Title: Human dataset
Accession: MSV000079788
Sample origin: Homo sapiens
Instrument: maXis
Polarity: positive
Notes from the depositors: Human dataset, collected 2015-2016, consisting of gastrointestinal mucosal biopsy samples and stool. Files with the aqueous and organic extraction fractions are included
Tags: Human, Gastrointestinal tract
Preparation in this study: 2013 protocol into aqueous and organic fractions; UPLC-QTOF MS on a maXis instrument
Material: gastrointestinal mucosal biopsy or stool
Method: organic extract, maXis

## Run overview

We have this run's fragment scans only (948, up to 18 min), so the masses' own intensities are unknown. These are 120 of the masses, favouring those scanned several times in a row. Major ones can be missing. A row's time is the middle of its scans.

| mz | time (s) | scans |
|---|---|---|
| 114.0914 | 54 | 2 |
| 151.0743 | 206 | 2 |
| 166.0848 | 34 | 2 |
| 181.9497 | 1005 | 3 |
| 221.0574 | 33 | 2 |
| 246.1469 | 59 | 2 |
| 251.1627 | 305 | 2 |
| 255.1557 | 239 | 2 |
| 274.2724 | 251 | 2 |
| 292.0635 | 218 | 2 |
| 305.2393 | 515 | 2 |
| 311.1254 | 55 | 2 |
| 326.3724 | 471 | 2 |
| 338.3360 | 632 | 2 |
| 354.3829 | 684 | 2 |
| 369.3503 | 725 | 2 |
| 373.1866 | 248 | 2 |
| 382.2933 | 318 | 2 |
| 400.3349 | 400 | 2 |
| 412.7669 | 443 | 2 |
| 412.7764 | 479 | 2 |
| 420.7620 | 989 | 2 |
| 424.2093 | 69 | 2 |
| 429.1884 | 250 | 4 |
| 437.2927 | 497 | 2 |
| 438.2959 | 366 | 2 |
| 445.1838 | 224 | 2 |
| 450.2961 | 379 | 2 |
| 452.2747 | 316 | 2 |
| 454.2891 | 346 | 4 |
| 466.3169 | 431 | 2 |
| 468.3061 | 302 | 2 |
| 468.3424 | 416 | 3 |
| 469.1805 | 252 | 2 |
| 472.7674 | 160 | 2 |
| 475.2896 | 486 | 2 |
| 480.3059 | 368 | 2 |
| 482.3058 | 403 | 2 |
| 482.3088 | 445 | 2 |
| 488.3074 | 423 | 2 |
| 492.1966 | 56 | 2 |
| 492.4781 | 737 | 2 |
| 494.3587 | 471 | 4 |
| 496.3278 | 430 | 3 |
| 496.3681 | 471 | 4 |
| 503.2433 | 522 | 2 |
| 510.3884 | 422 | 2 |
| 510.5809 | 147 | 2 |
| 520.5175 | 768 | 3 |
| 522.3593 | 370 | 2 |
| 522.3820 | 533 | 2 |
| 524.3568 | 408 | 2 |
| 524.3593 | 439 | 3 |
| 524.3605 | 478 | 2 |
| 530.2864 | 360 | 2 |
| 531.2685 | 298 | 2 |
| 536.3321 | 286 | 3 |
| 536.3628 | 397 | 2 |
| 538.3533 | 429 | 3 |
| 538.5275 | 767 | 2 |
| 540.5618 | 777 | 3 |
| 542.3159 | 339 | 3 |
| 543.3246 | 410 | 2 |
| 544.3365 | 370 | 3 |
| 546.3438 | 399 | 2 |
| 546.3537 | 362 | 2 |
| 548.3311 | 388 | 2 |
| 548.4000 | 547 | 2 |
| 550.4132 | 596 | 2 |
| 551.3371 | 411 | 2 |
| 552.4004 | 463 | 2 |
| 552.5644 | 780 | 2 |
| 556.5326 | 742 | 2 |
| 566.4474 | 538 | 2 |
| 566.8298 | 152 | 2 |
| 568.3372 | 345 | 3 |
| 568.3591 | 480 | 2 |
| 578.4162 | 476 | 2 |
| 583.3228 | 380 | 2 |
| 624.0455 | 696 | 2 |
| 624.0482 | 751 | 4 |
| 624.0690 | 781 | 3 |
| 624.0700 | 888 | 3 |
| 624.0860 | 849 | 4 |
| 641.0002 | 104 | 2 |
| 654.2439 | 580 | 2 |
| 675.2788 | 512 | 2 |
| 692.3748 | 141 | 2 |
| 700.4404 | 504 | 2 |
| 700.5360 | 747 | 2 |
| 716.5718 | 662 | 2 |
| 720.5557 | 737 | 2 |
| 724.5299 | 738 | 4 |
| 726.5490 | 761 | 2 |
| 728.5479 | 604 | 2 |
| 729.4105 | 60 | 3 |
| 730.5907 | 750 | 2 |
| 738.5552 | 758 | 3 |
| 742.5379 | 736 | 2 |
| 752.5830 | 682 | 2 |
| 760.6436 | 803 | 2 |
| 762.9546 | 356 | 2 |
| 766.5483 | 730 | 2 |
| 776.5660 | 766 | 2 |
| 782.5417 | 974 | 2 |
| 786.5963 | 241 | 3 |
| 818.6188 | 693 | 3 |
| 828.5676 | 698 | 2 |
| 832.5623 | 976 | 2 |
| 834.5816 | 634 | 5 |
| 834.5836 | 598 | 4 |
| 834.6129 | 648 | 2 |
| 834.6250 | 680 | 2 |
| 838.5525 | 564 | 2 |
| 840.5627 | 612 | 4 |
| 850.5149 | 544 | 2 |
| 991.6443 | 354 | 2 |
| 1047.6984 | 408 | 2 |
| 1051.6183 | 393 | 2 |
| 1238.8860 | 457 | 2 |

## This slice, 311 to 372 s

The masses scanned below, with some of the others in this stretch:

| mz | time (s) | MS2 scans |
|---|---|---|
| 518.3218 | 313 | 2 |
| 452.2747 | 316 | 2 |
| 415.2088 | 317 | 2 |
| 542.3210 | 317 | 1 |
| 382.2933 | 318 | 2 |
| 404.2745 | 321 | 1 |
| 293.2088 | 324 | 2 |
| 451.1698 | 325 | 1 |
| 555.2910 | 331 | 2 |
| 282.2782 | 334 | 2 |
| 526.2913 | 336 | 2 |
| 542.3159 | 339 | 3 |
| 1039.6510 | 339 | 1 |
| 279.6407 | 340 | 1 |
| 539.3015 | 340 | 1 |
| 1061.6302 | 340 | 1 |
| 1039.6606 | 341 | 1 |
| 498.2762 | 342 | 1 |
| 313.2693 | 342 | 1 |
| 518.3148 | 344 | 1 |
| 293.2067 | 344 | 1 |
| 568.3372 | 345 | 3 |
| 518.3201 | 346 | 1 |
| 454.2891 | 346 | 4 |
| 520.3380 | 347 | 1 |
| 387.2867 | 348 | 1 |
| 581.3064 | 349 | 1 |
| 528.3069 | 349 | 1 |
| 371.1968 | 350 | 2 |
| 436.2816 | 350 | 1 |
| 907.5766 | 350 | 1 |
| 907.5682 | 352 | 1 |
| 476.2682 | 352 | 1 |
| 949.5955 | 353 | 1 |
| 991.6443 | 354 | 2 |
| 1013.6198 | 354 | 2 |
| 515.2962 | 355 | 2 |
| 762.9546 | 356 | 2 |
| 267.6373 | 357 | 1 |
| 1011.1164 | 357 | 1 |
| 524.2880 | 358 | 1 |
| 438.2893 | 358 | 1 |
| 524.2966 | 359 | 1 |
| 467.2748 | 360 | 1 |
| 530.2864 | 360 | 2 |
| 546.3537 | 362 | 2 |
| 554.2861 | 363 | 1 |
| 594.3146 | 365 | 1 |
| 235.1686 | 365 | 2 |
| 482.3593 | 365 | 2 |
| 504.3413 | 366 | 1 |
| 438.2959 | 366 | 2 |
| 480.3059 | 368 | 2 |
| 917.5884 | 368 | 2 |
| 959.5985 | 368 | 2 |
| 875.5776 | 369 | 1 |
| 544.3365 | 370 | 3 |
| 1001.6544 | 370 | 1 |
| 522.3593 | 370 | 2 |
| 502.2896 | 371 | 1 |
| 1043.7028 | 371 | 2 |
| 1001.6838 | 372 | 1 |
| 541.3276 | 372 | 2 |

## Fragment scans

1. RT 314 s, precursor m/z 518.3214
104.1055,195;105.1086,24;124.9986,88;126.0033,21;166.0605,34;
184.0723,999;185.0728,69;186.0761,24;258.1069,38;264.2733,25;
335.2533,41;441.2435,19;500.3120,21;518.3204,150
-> Level 3: LPC 18:3 | C26H48NO7P | [M+H]+.

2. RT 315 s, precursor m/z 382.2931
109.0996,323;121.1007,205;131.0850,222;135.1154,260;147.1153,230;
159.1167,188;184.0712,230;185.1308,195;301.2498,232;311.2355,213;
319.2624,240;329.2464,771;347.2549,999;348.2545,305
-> Ion formula C22H40NO4+; adduct and structure open.

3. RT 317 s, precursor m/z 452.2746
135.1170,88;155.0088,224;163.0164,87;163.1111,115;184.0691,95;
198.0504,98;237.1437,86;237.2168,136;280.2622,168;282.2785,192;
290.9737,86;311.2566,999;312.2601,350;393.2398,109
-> Ion formula C21H43NO7P+; adduct and structure open. Likely class: Glycerophospholipids.

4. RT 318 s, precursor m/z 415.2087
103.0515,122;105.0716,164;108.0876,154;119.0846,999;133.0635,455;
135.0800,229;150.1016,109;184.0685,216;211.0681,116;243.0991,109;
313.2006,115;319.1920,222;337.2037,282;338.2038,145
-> Ion formula C24H31O6+; adduct and structure open. This scan alone may not settle the call.
Structure candidates for C24H30O6 [M+H]+, most likely first: Dimethyldibenzylidene sorbitol, Cc1ccc(C2OC3COC(c4ccc(C)c(C)c4)OC3C(C(O)CO)O2)cc1C, p=8%; CCc1ccc(C2OC3COC(c4ccc(CC)cc4)OC3C(C(O)CO)O2)cc1, p=5%; not listed, p=87%

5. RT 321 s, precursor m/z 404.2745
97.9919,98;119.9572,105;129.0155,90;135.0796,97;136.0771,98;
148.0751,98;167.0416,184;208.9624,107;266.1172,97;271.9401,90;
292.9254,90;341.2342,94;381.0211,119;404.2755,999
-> Ion formula C22H39NNaO4+; adduct and structure open. Another ion of the same compound would help confirm this.

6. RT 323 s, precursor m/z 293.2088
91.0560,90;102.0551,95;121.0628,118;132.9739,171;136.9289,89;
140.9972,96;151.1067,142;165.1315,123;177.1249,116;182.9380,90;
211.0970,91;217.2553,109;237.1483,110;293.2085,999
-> Best ion formula, uncertain: C18H29O3+. This scan alone may not settle the call.

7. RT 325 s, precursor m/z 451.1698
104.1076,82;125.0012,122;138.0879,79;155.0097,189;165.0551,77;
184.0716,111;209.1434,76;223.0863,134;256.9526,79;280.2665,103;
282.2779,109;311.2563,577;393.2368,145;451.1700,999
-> Best ion formula, uncertain: C24H28NaO7+. Another ion of the same compound would help confirm this.

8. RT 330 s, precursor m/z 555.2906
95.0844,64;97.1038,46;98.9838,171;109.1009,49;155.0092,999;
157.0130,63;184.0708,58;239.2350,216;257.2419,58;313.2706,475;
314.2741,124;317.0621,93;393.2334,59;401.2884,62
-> Assigned ions: 317.0621 C9H18O10P+, 313.2706 C19H37O3+, 239.2350 C16H31O+, 155.0092 C3H8O5P+, 98.9838 H4O4P+, 95.0844 C7H11+. Tentatively the lipid LPI 16:0 (C25H49O12P, [M+H-H2O]+).

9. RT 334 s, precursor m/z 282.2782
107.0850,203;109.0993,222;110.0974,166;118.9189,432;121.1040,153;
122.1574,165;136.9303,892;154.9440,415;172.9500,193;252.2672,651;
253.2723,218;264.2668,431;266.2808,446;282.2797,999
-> Assigned product ions: 264.2668 C18H34N+, 252.2672 C17H34N+, 107.0850 C8H11+. Ion formula C18H36NO+; adduct and structure open. Much of the strong signal is not assigned to this ion.

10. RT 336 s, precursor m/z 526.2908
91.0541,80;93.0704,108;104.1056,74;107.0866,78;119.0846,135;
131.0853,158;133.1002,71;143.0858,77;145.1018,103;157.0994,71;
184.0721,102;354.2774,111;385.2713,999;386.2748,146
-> Fragments: 131.0853 C10H11+, 119.0846 C9H11+. Ion formula C27H45NO7P+; adduct and structure open. Likely class: Glycerophospholipids.

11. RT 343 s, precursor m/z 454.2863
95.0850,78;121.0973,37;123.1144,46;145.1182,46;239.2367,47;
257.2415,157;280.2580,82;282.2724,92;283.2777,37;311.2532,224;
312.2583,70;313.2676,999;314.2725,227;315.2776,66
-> Precursor loses C2H8NO4P to 313.2676. Fragments with one fitting formula: 95.0850 C7H11+.

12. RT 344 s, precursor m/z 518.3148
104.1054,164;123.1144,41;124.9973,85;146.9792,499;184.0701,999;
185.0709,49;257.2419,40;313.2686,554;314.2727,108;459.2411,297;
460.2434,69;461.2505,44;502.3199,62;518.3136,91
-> Precursor loses C3H9N to 459.2411. Fragments with one fitting formula: 104.1054 C5H14NO+. Often a marker: 104.1054 (choline); isomers are possible.

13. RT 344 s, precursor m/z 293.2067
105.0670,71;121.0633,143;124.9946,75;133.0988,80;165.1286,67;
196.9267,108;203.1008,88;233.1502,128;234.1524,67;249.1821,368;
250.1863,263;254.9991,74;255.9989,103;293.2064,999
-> Not annotated.

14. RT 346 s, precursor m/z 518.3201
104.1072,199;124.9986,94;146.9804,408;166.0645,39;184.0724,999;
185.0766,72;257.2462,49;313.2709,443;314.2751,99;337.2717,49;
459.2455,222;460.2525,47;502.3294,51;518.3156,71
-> Peaks explained: 459.2455 C21H41NaO7P+, 313.2709 C19H37O3+, 257.2462 C16H33O2+, 146.9804 C2H5NaO4P+, 104.1072 C5H14NO+. Ion formula C24H50NNaO7P+; adduct and structure open. Likely class: Glycerophospholipids.

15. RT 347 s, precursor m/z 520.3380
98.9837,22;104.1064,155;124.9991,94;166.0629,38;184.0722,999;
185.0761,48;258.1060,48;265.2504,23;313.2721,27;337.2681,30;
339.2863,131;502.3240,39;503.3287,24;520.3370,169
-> Fragments: 339.2863 C21H39O3+, 124.9991 C2H6O4P+, 104.1064 C5H14NO+. Lipid: LPC 18:2 (C26H50NO7P, [M+H]+).

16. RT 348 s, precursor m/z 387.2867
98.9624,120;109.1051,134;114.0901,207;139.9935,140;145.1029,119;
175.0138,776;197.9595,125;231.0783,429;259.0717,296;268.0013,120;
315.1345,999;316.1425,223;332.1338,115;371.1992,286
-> Best ion formula, uncertain: C25H39O3+. Possibly formed in the source. Much of the strong signal is not assigned to this ion.

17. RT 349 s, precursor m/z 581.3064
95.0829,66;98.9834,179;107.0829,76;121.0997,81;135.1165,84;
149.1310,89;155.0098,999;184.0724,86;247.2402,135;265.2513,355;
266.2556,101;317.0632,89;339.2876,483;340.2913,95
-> Probably LPI 18:1, C27H51O12P, as [M+H-H2O]+. This scan alone may not settle the call.

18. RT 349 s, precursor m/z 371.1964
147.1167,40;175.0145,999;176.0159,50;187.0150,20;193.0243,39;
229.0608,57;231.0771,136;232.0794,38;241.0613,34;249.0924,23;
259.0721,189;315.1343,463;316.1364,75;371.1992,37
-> Likely formula C19H31O5P ([M+H]+, ion C19H32O5P+).
Structure candidates for C19H31O5P [M+H]+, most likely first: CC1(CO)COP(=O)(Oc2ccc(C(C)(C)C)cc2C(C)(C)C)OC1 (in silico), p=15%; not listed, p=85%

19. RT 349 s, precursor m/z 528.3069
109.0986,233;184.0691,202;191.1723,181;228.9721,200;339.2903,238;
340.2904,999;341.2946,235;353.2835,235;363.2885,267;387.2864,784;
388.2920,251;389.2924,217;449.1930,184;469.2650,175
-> Fragment formulas: 387.2864 C25H39O3+, 363.2885 C23H39O3+, 353.2835 C25H37O+. Best ion formula, uncertain: C27H47NO7P+.

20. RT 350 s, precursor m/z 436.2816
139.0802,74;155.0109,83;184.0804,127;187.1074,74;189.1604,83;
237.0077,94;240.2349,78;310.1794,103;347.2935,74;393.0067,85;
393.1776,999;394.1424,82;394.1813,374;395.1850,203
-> Best ion formula, uncertain: C21H43NO6P+. This scan alone may not settle the call. Much of the strong signal is not assigned to this ion.

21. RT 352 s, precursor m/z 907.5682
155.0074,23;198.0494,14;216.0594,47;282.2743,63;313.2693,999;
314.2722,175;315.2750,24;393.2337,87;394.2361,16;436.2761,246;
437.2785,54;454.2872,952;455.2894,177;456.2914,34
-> Ion formula C42H89N2O14P2+; adduct and structure open.

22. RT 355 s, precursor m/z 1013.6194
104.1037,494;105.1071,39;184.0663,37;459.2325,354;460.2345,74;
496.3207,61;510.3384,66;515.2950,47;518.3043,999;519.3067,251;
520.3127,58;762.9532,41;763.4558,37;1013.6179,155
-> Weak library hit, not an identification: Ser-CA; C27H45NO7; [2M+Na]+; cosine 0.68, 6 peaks.

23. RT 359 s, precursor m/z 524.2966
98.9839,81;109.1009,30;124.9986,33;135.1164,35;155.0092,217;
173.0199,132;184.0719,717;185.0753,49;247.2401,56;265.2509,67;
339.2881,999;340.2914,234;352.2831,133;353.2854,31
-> Assigned ions: 352.2831 C21H38NO3+, 339.2881 C21H39O3+, 173.0199 C3H10O6P+, 155.0092 C3H8O5P+. Tentatively the lipid LPS 18:1 (C24H46NO9P, [M+H]+).

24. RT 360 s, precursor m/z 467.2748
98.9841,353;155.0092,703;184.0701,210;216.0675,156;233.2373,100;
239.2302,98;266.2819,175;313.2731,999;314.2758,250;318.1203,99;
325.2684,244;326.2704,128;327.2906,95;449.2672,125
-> Fragments: 313.2731 C19H37O3+, 155.0092 C3H8O5P+. Ion formula C22H44O8P+; adduct and structure open. Likely class: Glycerophospholipids.

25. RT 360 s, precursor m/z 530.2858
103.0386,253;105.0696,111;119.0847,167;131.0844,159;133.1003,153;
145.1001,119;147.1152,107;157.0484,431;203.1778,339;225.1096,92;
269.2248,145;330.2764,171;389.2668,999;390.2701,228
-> Likely formula C26H44NO8P ([M+H]+, ion C26H45NO8P+). Likely class: Glycerophospholipids.
Structure candidates for C26H44NO8P [M+H]+, most likely first: CCCCCC=CCC=CCC=CCC=CCCCC(=O)OCC(COP(=O)(O)OCCN)OC=O (in silico), p=7%; CCCCCC=CCC=CCC=CCC=CCCCC(=O)OC(COC=O)COP(=O)(O)OCCN (in silico), p=6%; not listed, p=87%

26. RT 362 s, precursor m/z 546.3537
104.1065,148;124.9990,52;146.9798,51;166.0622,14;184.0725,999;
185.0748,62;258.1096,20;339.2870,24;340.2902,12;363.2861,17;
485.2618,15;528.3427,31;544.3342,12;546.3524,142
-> Assigned product ions: 124.9990 C2H6O4P+, 104.1065 C5H14NO+. Likely formula C28H52NO7P ([M+H]+, ion C28H53NO7P+). Likely class: Glycerophospholipids.

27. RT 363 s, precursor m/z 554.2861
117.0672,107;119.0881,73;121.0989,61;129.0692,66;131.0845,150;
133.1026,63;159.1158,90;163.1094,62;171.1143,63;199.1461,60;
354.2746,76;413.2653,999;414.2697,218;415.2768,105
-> Precursor loses C2H8NO4P to 413.2653. Fragments with one fitting formula: 159.1158 C12H15+, 131.0845 C10H11+, 129.0692 C10H9+.

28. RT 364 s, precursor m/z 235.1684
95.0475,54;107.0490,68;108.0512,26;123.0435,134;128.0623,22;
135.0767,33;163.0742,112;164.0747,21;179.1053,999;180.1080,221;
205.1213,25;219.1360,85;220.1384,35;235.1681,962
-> Likely 3,5-Ditert-butyl-4-hydroxybenzaldehyde, CC(C)(C)c1cc(C=O)cc(C(C)(C)C)c1O (C15H22O2, [M+H]+).
Structure candidates for C15H22O2 [M+H]+, most likely first: 3,5-Ditert-butyl-4-hydroxybenzaldehyde, CC(C)(C)c1cc(C=O)cc(C(C)(C)C)c1O, p=87%; 3,5-Di-tert-butylsalicylaldehyde, CC(C)(C)c1cc(C=O)c(O)c(C(C)(C)C)c1, p=5%; not listed, p=8%

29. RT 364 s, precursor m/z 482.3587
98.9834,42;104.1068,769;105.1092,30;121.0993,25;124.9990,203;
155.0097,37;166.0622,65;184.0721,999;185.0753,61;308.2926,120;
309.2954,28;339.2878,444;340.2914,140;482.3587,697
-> Probably LPC O-16:0, C24H52NO6P, as [M+H]+.

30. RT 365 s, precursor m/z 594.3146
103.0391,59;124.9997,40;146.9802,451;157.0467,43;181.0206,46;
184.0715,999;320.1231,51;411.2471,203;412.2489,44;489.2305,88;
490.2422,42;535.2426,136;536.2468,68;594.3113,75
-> Best ion formula, uncertain: C29H50NNaO8P+. Another ion of the same compound would help confirm this.

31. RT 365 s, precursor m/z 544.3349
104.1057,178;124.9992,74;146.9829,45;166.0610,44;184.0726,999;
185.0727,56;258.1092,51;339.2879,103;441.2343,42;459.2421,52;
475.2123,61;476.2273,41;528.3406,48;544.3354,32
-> Peaks explained: 441.2343 C21H39NaO6P+, 339.2879 C21H39O3+, 146.9829 C4H4O4P+, 104.1057 C5H14NO+. Ion formula C26H52NNaO7P+; adduct and structure open. Likely class: Glycerophospholipids.

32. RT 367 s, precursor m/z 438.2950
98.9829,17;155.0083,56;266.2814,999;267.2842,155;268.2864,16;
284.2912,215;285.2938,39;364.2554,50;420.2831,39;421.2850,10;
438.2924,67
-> Fragment formulas: 284.2912 C18H38NO+, 266.2814 C18H36N+. Ion formula C21H45NO6P+; adduct and structure open. Likely class: Glycerophospholipids.

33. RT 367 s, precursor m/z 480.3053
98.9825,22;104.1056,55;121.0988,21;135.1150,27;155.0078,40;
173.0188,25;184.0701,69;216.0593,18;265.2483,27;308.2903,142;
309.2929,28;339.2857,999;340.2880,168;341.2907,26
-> Assigned ions: 339.2857 C21H39O3+, 104.1056 C5H14NO+. Ion formula C23H47NO7P+; adduct and structure open. Likely class: Glycerophospholipids.

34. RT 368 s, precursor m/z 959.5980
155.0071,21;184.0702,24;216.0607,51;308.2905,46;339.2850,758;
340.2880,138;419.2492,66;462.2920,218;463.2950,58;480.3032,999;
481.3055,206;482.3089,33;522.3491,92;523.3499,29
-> Fragment formulas: 339.2850 C21H39O3+, 216.0607 C5H15NO6P+. Ion formula C46H93N2O14P2+; adduct and structure open. Likely class: Glycerophospholipids.

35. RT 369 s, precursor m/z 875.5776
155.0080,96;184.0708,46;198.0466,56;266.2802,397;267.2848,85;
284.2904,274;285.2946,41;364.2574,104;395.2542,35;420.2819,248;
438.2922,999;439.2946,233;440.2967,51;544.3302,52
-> Fragments: 364.2574 C18H39NO4P+, 155.0080 C5H3N2O4+. Best ion formula, uncertain: C42H89N2O12P2+.

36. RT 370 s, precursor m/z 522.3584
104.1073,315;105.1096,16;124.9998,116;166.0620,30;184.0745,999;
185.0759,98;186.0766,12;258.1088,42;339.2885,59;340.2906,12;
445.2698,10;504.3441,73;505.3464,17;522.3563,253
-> Ion formula C26H53NO7P+; adduct and structure open. Likely class: Glycerophospholipids.

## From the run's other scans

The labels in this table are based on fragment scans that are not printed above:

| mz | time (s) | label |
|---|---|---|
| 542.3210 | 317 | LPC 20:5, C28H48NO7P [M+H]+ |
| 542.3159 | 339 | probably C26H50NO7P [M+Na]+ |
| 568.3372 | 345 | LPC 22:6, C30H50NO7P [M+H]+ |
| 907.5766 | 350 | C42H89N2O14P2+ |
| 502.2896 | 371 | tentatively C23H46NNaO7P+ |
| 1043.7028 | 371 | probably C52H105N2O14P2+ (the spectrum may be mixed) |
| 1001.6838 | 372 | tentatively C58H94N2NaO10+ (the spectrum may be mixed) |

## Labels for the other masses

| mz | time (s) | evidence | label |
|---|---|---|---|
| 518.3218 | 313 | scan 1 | LPC 18:3, C26H48NO7P [M+H]+ |
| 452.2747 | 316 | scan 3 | C21H43NO7P+ |
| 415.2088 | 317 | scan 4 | probably C24H31O6+ |
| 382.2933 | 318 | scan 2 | C22H40NO4+ |
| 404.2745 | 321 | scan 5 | probably C22H39NNaO4+ |
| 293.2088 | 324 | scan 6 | tentatively C18H29O3+ |
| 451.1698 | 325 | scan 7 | tentatively C24H28NaO7+ |
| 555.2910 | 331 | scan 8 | tentatively LPI 16:0, C25H49O12P [M+H-H2O]+ |
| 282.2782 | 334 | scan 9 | probably C18H36NO+ (the spectrum may be mixed) |
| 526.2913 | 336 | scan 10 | C27H45NO7P+ |
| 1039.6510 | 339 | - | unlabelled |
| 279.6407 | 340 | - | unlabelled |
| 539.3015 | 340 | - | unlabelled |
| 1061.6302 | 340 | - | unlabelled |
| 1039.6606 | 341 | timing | probably [2M+H]+ of the molecule that gives 542.3159 (C26H50NO7P) |
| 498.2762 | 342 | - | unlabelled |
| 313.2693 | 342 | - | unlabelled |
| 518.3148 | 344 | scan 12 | unlabelled |
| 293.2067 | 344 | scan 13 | unlabelled |
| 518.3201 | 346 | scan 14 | C24H50NNaO7P+ |
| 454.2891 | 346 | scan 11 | unlabelled |
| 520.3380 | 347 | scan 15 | LPC 18:2, C26H50NO7P [M+H]+ |
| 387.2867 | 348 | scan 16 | tentatively C25H39O3+ (the spectrum may be mixed) |
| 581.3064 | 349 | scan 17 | likely LPI 18:1, C27H51O12P [M+H-H2O]+ |
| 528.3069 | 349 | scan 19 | tentatively C27H47NO7P+ |
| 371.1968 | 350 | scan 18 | probably C19H31O5P [M+H]+ |
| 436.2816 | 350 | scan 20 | tentatively C21H43NO6P+ (the spectrum may be mixed) |
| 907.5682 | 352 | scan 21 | probably C42H89N2O14P2+ |
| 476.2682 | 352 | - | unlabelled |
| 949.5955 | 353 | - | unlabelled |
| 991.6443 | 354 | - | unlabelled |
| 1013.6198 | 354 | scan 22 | unlabelled |
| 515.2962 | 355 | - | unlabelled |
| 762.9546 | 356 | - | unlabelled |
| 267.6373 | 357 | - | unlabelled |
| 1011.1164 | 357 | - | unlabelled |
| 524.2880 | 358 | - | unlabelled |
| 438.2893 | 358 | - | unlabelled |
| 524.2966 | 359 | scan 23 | tentatively LPS 18:1, C24H46NO9P [M+H]+ |
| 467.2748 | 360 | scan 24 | C22H44O8P+ |
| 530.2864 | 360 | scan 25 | probably C26H44NO8P [M+H]+ |
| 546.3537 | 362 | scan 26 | probably C28H52NO7P [M+H]+ |
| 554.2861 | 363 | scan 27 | unlabelled |
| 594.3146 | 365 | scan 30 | tentatively C29H50NNaO8P+ |
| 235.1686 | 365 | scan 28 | likely 3,5-Ditert-butyl-4-hydroxybenzaldehyde, C15H22O2 [M+H]+, usually a lab contaminant |
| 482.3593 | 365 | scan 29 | likely LPC O-16:0, C24H52NO6P [M+H]+ |
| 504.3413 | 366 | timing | probably [M+Na]+ of the molecule that gives 482.3593 (likely LPC O-16:0) |
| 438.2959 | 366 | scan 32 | C21H45NO6P+ |
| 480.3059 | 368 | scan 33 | C23H47NO7P+ |
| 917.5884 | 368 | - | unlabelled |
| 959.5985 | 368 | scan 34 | C46H93N2O14P2+ |
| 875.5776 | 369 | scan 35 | tentatively C42H89N2O12P2+ |
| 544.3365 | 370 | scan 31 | C26H52NNaO7P+ |
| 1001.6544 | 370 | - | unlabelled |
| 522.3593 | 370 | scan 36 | C26H53NO7P+ |
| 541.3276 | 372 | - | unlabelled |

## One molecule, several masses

- At 339 s, 2 masses probably come from one molecule, C26H50NO7P: 542.3159 [M+Na]+ and 1039.6606 [2M+H]+.
- At 365 s, 2 masses probably come from one molecule, likely LPC O-16:0 (C24H52NO6P): 482.3593 [M+H]+ and 504.3413 [M+Na]+.